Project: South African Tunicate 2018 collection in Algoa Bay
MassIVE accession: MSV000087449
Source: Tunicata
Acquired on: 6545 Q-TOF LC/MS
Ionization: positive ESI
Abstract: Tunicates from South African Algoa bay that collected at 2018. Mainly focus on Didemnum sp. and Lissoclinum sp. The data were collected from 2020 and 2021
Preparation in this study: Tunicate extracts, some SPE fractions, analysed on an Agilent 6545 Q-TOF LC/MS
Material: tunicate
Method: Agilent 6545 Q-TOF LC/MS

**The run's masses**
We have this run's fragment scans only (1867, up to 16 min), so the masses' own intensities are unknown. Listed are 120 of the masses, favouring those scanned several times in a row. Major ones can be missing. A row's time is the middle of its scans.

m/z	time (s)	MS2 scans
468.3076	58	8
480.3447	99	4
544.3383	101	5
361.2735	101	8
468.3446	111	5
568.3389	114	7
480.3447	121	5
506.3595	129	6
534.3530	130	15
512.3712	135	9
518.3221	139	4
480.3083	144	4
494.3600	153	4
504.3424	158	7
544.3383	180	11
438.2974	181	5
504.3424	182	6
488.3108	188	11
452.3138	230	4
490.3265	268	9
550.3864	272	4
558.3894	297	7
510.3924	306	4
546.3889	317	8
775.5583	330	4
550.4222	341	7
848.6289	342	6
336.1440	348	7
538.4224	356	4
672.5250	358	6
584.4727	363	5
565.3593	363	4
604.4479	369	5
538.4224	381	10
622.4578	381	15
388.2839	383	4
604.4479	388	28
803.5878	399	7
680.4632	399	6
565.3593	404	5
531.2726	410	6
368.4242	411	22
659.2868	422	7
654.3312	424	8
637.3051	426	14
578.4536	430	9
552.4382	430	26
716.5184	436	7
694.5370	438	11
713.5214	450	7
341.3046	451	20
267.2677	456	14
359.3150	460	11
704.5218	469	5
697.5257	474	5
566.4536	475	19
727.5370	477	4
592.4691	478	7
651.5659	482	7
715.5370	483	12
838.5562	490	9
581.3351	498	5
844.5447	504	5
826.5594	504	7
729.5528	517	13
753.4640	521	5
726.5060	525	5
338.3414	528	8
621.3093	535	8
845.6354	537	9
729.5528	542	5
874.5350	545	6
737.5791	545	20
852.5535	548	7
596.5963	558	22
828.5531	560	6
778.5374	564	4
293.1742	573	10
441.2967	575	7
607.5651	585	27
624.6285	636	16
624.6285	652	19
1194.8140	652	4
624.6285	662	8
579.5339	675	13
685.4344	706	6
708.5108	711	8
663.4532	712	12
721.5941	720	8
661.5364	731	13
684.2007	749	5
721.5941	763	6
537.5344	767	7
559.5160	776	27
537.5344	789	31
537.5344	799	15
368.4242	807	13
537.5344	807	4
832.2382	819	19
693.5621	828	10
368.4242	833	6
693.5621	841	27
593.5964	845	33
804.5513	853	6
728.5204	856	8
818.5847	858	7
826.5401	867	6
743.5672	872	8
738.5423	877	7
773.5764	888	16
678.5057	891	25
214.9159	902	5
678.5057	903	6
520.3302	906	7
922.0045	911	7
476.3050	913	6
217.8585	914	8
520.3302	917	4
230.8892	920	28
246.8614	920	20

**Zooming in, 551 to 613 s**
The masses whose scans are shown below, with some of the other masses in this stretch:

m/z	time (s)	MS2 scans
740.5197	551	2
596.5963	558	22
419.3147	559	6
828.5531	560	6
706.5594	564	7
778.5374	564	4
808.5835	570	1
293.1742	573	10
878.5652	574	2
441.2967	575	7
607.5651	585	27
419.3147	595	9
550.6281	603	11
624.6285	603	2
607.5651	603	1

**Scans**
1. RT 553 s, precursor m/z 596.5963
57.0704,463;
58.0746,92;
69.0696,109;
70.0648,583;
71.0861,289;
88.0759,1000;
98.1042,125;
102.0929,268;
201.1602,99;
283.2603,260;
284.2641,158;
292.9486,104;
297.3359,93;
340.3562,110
Composition C38H78NO3+; not identified further.
Peaks:
- 57.0704 = C4H9+
- 69.0696 = C5H9+
- 71.0861 = C5H11+
- 340.3562 = C22H46NO+

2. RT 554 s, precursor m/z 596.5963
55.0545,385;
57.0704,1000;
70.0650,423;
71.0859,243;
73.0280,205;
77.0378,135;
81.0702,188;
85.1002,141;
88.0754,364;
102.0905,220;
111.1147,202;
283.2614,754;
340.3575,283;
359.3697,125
Composition C38H78NO3+; not identified further.
Peaks:
- 55.0545 = C4H7+
- 57.0704 = C4H9+
- 71.0859 = C5H11+
- 73.0280 = C3H5O2+
- 77.0378 = C6H5+
- 81.0702 = C6H9+
- 85.1002 = C6H13+
- 283.2614 = C18H35O2+
- 340.3575 = C22H46NO+

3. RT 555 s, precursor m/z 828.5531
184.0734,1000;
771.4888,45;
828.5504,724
PC 40:9, C48H78NO8P, [M+H]+; phosphatidylcholine by its class-specific fragments.

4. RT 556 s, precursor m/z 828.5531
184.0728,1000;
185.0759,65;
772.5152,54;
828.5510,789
Level 3: PC 40:9 | C48H78NO8P | [M+H]+.

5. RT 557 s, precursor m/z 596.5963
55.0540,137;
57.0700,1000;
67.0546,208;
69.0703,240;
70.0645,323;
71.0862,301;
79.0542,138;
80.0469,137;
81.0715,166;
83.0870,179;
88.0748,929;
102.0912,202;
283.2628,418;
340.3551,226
Composition C38H78NO3+; not identified further.
Peaks:
- 55.0540 = C4H7+
- 57.0700 = C4H9+
- 67.0546 = C5H7+
- 69.0703 = C5H9+
- 71.0862 = C5H11+
- 79.0542 = C6H7+
- 283.2628 = C18H35O2+
- 340.3551 = C22H46NO+

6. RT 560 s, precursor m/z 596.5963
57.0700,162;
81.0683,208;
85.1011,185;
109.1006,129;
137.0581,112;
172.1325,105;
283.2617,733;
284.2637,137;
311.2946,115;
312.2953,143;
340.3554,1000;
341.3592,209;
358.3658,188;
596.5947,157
Best ion formula, uncertain: C38H78NO3+.
Peaks:
- 57.0700 = C4H9+
- 85.1011 = C6H13+
- 109.1006 = C8H13+
- 172.1325 = C9H18NO2+
- 283.2617 = C18H35O2+
- 311.2946 = C20H39O2+
- 340.3554 = C22H46NO+
- 358.3658 = C22H48NO2+
- 596.5947 = C38H78NO3+ precursor

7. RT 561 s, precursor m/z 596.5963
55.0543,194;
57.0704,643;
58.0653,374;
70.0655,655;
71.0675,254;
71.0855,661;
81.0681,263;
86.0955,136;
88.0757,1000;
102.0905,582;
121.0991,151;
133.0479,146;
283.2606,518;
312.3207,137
Composition C38H78NO3+; not identified further.
Peaks:
- 55.0543 = C4H7+
- 57.0704 = C4H9+
- 71.0855 = C5H11+

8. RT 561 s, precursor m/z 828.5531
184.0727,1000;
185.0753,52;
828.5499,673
[M+H]+ of PC 40:9, C48H78NO8P (rule-based lipid annotation).

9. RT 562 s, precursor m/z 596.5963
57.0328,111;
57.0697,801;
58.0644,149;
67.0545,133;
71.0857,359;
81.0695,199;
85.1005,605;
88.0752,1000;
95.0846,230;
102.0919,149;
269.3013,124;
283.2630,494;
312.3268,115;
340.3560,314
Composition C38H78NO3+; not identified further.
Peaks:
- 57.0328 = C3H5O+
- 57.0697 = C4H9+
- 67.0545 = C5H7+
- 71.0857 = C5H11+
- 81.0695 = C6H9+
- 85.1005 = C6H13+
- 95.0846 = C7H11+
- 283.2630 = C18H35O2+
- 312.3268 = C20H42NO+
- 340.3560 = C22H46NO+

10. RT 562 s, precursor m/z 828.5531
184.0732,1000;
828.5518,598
PC 40:9, C48H78NO8P, [M+H]+; phosphatidylcholine by its class-specific fragments. Only the total of carbons and double bonds is known.

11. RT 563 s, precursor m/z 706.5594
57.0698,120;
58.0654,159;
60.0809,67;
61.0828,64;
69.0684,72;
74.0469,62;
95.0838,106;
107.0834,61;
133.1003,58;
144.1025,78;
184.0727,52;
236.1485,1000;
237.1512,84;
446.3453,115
Lipid: DGTS 32:3 (C42H75NO7, [M+H]+).
Peaks:
- 57.0698 = C4H9+
- 58.0654 = C3H8N+
- 133.1003 = C10H13+
- 144.1025 = C7H14NO2+
- 236.1485 = C10H22NO5+
- 446.3453 = C24H48NO6+

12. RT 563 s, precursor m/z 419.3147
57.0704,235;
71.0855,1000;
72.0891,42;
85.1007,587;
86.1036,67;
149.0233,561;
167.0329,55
Ranked ion formulas (unconfirmed): C26H43O4+, score 0.87. Top candidate: [M+H]+ of C26H42O4. If C26H43O4+: peaks explained: 167.0329 C8H7O4+, 149.0233 C8H5O3+, 85.1007 C6H13+, 71.0855 C5H11+, 57.0704 C4H9+. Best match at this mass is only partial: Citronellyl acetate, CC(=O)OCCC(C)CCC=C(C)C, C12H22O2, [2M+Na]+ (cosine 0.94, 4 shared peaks).

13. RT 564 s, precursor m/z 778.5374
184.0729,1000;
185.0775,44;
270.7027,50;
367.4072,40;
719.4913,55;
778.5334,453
[M+H]+ of PC 36:6, C44H76NO8P (rule-based lipid annotation).

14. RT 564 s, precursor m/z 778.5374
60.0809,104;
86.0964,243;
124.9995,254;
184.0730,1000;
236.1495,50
Level 3: PC 36:6 | C44H76NO8P | [M+H]+.
Peaks:
- 60.0809 = C3H10N+
- 86.0964 = C5H12N+
- 124.9995 = C2H6O4P+
- 236.1495 = C10H22NO5+

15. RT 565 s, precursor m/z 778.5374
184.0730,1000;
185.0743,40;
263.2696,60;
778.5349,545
Lipid: PC 36:6 (C44H76NO8P, [M+H]+). Only the total of carbons and double bonds is known.

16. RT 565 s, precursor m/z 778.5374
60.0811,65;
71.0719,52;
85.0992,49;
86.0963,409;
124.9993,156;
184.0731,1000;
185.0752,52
Fragments are those of a phosphatidylcholine. Mass fits PC 36:6, C44H76NO8P, as [M+H]+.
Peaks:
- 60.0811 = C3H10N+
- 86.0963 = C5H12N+
- 124.9993 = C2H6O4P+

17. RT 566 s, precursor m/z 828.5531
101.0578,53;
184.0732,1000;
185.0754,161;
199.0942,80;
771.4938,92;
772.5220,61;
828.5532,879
PC 40:9, C48H78NO8P, [M+H]+; phosphatidylcholine by its class-specific fragments.
Peaks:
- 771.4938 = C45H72O8P+
- 772.5220 = C45H75NO7P+
- 828.5532 = C48H79NO8P+ precursor

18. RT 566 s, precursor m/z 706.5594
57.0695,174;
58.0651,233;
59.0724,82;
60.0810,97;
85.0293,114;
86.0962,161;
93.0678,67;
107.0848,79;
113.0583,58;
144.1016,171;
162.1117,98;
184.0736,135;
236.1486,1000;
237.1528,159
[M+H]+ of DGTS 32:3, C42H75NO7 (rule-based lipid annotation).
Peaks:
- 57.0695 = C4H9+
- 58.0651 = C3H8N+
- 107.0848 = C8H11+
- 144.1016 = C7H14NO2+
- 162.1117 = C7H16NO3+
- 236.1486 = C10H22NO5+

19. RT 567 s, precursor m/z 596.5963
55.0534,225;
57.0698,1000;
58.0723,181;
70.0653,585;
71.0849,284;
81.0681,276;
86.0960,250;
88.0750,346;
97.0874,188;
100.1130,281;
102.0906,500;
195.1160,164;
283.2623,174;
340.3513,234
Composition C38H78NO3+; not identified further.
Peaks:
- 55.0534 = C4H7+
- 57.0698 = C4H9+
- 71.0849 = C5H11+
- 283.2623 = C18H35O2+

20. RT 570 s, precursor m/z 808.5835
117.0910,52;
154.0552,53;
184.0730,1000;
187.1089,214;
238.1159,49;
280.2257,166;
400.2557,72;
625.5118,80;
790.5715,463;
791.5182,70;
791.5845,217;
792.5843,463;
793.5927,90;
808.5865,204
phosphatidylcholine; PC 38:5; C46H82NO8P; [M+H]+.
Peaks:
- 117.0910 = C6H13O2+
- 280.2257 = C17H30NO2+
- 790.5715 = C46H81NO7P+
- 791.5845 = C46H82NO7P+•
- 808.5865 = C46H83NO8P+ precursor

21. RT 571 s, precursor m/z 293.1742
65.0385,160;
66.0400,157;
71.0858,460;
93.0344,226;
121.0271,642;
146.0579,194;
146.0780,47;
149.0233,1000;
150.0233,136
Likely formula C17H24O4 ([M+H]+, ion C17H25O4+). Class: Benzene and substituted derivatives.
Peaks:
- 65.0385 = C5H5+
- 71.0858 = C5H11+
- 149.0233 = C8H5O3+
Structure candidates for C17H24O4 [M+H]+, most likely first:
- 0.12 monoisononyl phthalate, CC(C)CCCCCCOC(=O)c1ccccc1C(=O)O
- 0.08 2-nonoxycarbonylbenzoic acid, CCCCCCCCCOC(=O)c1ccccc1C(=O)O
- 0.80 other

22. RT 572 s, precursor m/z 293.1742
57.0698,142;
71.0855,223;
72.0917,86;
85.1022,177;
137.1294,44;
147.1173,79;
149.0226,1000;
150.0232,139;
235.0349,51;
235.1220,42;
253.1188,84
Likely formula C17H24O4 ([M+H]+, ion C17H25O4+). Class: Benzene and substituted derivatives. This scan alone may not settle the call.
Peaks:
- 57.0698 = C4H9+
- 71.0855 = C5H11+
- 147.1173 = C11H15+
- 149.0226 = C8H5O3+
Structure candidates for C17H24O4 [M+H]+, most likely first:
- 0.12 monoisononyl phthalate, CC(C)CCCCCCOC(=O)c1ccccc1C(=O)O
- 0.07 1-O-butyl 2-O-pentyl benzene-1,2-dicarboxylate, CCCCCOC(=O)c1ccccc1C(=O)OCCCC
- 0.04 2-nonoxycarbonylbenzoic acid, CCCCCCCCCOC(=O)c1ccccc1C(=O)O
- 0.77 other

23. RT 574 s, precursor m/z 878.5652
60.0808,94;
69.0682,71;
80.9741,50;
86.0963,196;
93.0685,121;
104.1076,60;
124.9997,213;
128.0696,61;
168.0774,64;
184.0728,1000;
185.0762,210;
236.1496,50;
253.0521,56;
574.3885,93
PC 44:12, C52H80NO8P, [M+H]+; phosphatidylcholine by its class-specific fragments.
Peaks:
- 60.0808 = C3H10N+
- 80.9741 = H2O3P+
- 86.0963 = C5H12N+
- 104.1076 = C5H14NO+
- 124.9997 = C2H6O4P+
- 128.0696 = C6H10NO2+
- 168.0774 = C5H15NO3P+
- 236.1496 = C10H22NO5+

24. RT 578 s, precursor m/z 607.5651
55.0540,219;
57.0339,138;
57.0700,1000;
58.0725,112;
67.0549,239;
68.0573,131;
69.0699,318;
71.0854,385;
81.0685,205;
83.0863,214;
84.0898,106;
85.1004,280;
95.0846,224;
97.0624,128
Composition C39H75O4+; not identified further.
Peaks:
- 55.0540 = C4H7+
- 57.0339 = C3H5O+
- 57.0700 = C4H9+
- 67.0549 = C5H7+
- 69.0699 = C5H9+
- 71.0854 = C5H11+
- 83.0863 = C6H11+
- 85.1004 = C6H13+
- 95.0846 = C7H11+

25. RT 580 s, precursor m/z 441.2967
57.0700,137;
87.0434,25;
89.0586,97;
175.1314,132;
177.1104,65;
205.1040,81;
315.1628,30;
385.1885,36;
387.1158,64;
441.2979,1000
[M+Na]+ of C26H42O4; a weak lead is Diisononyl phthalate, CC(C)CCCCCCOC(=O)c1ccccc1C(=O)OCCCCCCC(C)C or something close to it.

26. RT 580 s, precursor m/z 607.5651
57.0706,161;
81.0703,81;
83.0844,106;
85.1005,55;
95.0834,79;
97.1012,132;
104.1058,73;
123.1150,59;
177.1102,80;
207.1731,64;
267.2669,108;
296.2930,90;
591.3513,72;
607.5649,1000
Composition C39H75O4+; not identified further.
Peaks:
- 57.0706 = C4H9+
- 81.0703 = C6H9+
- 83.0844 = C6H11+
- 85.1005 = C6H13+
- 97.1012 = C7H13+
- 207.1731 = C14H23O+
- 267.2669 = C18H35O+
- 607.5649 = C39H75O4+ precursor

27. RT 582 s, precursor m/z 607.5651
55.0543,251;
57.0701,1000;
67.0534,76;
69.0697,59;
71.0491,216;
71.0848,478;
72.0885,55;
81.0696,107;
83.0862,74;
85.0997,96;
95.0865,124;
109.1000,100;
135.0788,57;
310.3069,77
Composition C39H75O4+; not identified further.
Peaks:
- 55.0543 = C4H7+
- 57.0701 = C4H9+
- 67.0534 = C5H7+
- 69.0697 = C5H9+
- 71.0491 = C4H7O+
- 71.0848 = C5H11+
- 81.0696 = C6H9+
- 83.0862 = C6H11+
- 109.1000 = C8H13+

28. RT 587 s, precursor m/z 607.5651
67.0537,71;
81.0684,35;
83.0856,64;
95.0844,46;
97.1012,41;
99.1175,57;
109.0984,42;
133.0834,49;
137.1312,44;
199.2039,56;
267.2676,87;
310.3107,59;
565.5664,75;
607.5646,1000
Composition C39H75O4+; not identified further.

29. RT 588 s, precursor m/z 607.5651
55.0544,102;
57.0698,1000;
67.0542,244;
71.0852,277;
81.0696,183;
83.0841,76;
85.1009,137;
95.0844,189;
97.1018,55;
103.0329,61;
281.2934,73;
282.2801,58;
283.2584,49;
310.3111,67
Composition C39H75O4+; not identified further.
Peaks:
- 55.0544 = C4H7+
- 57.0698 = C4H9+
- 67.0542 = C5H7+
- 71.0852 = C5H11+
- 81.0696 = C6H9+
- 85.1009 = C6H13+
- 95.0844 = C7H11+
- 97.1018 = C7H13+

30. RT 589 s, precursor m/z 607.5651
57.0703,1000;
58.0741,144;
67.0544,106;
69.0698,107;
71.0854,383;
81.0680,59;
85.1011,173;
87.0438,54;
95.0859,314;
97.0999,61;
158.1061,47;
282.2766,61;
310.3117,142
Composition C39H75O4+; not identified further.
Peaks:
- 57.0703 = C4H9+
- 67.0544 = C5H7+
- 69.0698 = C5H9+
- 71.0854 = C5H11+
- 85.1011 = C6H13+
- 87.0438 = C4H7O2+
- 95.0859 = C7H11+

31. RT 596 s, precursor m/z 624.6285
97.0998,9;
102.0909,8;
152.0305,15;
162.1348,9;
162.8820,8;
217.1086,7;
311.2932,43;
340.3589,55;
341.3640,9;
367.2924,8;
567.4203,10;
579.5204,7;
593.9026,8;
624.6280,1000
Composition C40H82NO3+; not identified further. This scan alone may not settle the call.

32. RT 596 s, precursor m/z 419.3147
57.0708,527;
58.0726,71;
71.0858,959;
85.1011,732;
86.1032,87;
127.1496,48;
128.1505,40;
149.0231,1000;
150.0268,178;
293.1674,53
Likely formula C26H42O4 ([M+H]+, ion C26H43O4+). This scan alone may not settle the call.
Peaks:
- 71.0858 = C5H11+
- 85.1011 = C6H13+
- 149.0231 = C8H5O3+
Structure candidates for C26H42O4 [M+H]+, most likely first:
- 0.07 Diisononyl phthalate, CC(C)CCCCCCOC(=O)c1ccccc1C(=O)OCCCCCCC(C)C
- 0.03 Maxacalcitol, C=C1C(=CC=C2CCCC3(C)C2CCC3C(C)OCCC(C)(C)O)CC(O)CC1O
- 0.90 other

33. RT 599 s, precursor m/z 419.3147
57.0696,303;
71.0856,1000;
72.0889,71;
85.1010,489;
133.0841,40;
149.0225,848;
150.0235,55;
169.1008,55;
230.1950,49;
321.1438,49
Ranked ion formulas (unconfirmed): C26H43O4+, score 0.70. Top candidate: [M+H]+ of C26H42O4. If C26H43O4+: fragments: 169.1008 C13H13+, 149.0225 C8H5O3+, 85.1010 C6H13+, 71.0856 C5H11+, 57.0696 C4H9+. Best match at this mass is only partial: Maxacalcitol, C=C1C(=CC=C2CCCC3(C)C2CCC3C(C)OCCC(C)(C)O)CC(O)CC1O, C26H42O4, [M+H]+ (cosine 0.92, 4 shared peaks).

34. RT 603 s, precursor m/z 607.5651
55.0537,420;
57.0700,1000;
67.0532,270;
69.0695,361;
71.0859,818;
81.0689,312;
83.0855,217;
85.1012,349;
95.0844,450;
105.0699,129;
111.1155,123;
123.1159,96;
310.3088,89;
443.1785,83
Likely formula C39H76O5 ([M+H-H2O]+, ion C39H75O4+). Class: Glycerolipids.
Peaks:
- 55.0537 = C4H7+
- 57.0700 = C4H9+
- 67.0532 = C5H7+
- 69.0695 = C5H9+
- 71.0859 = C5H11+
- 81.0689 = C6H9+
- 83.0855 = C6H11+
- 85.1012 = C6H13+
- 95.0844 = C7H11+
- 105.0699 = C8H9+
- 123.1159 = C9H15+

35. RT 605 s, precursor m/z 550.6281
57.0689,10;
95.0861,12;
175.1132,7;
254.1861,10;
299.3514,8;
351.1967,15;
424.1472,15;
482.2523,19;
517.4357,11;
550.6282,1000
Best ion formula, uncertain: C38H80N+.

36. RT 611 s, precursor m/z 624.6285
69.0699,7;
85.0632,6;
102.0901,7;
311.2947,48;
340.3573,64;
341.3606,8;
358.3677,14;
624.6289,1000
Likely formula C40H81NO3 ([M+H]+, ion C40H82NO3+).
Peaks:
- 69.0699 = C5H9+
- 311.2947 = C20H39O2+
- 340.3573 = C22H46NO+
- 358.3677 = C22H48NO2+
- 624.6289 = C40H82NO3+ precursor

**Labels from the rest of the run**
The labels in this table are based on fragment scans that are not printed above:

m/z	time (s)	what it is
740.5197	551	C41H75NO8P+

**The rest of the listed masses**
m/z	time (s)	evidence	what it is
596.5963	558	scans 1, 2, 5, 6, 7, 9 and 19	C38H78NO3+
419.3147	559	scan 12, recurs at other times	unlabelled (perhaps background, or a peak's tail)
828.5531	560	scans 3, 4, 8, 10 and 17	PC 40:9, C48H78NO8P [M+H]+
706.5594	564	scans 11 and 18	DGTS 32:3, C42H75NO7 [M+H]+
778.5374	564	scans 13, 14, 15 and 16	PC 36:6, C44H76NO8P [M+H]+
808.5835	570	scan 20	PC 38:5, C46H82NO8P [M+H]+
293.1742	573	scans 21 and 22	probably C17H24O4 [M+H]+
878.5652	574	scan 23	PC 44:12, C52H80NO8P [M+H]+
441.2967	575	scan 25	tentatively Diisononyl phthalate or an isomer, C26H42O4 [M+Na]+, usually a lab contaminant
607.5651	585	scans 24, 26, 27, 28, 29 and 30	C39H75O4+
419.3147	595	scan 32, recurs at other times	probably C26H42O4 [M+H]+ (perhaps background, or a peak's tail)
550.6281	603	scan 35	tentatively C38H80N+
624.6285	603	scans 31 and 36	probably C40H81NO3 [M+H]+
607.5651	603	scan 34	probably C39H76O5 [M+H-H2O]+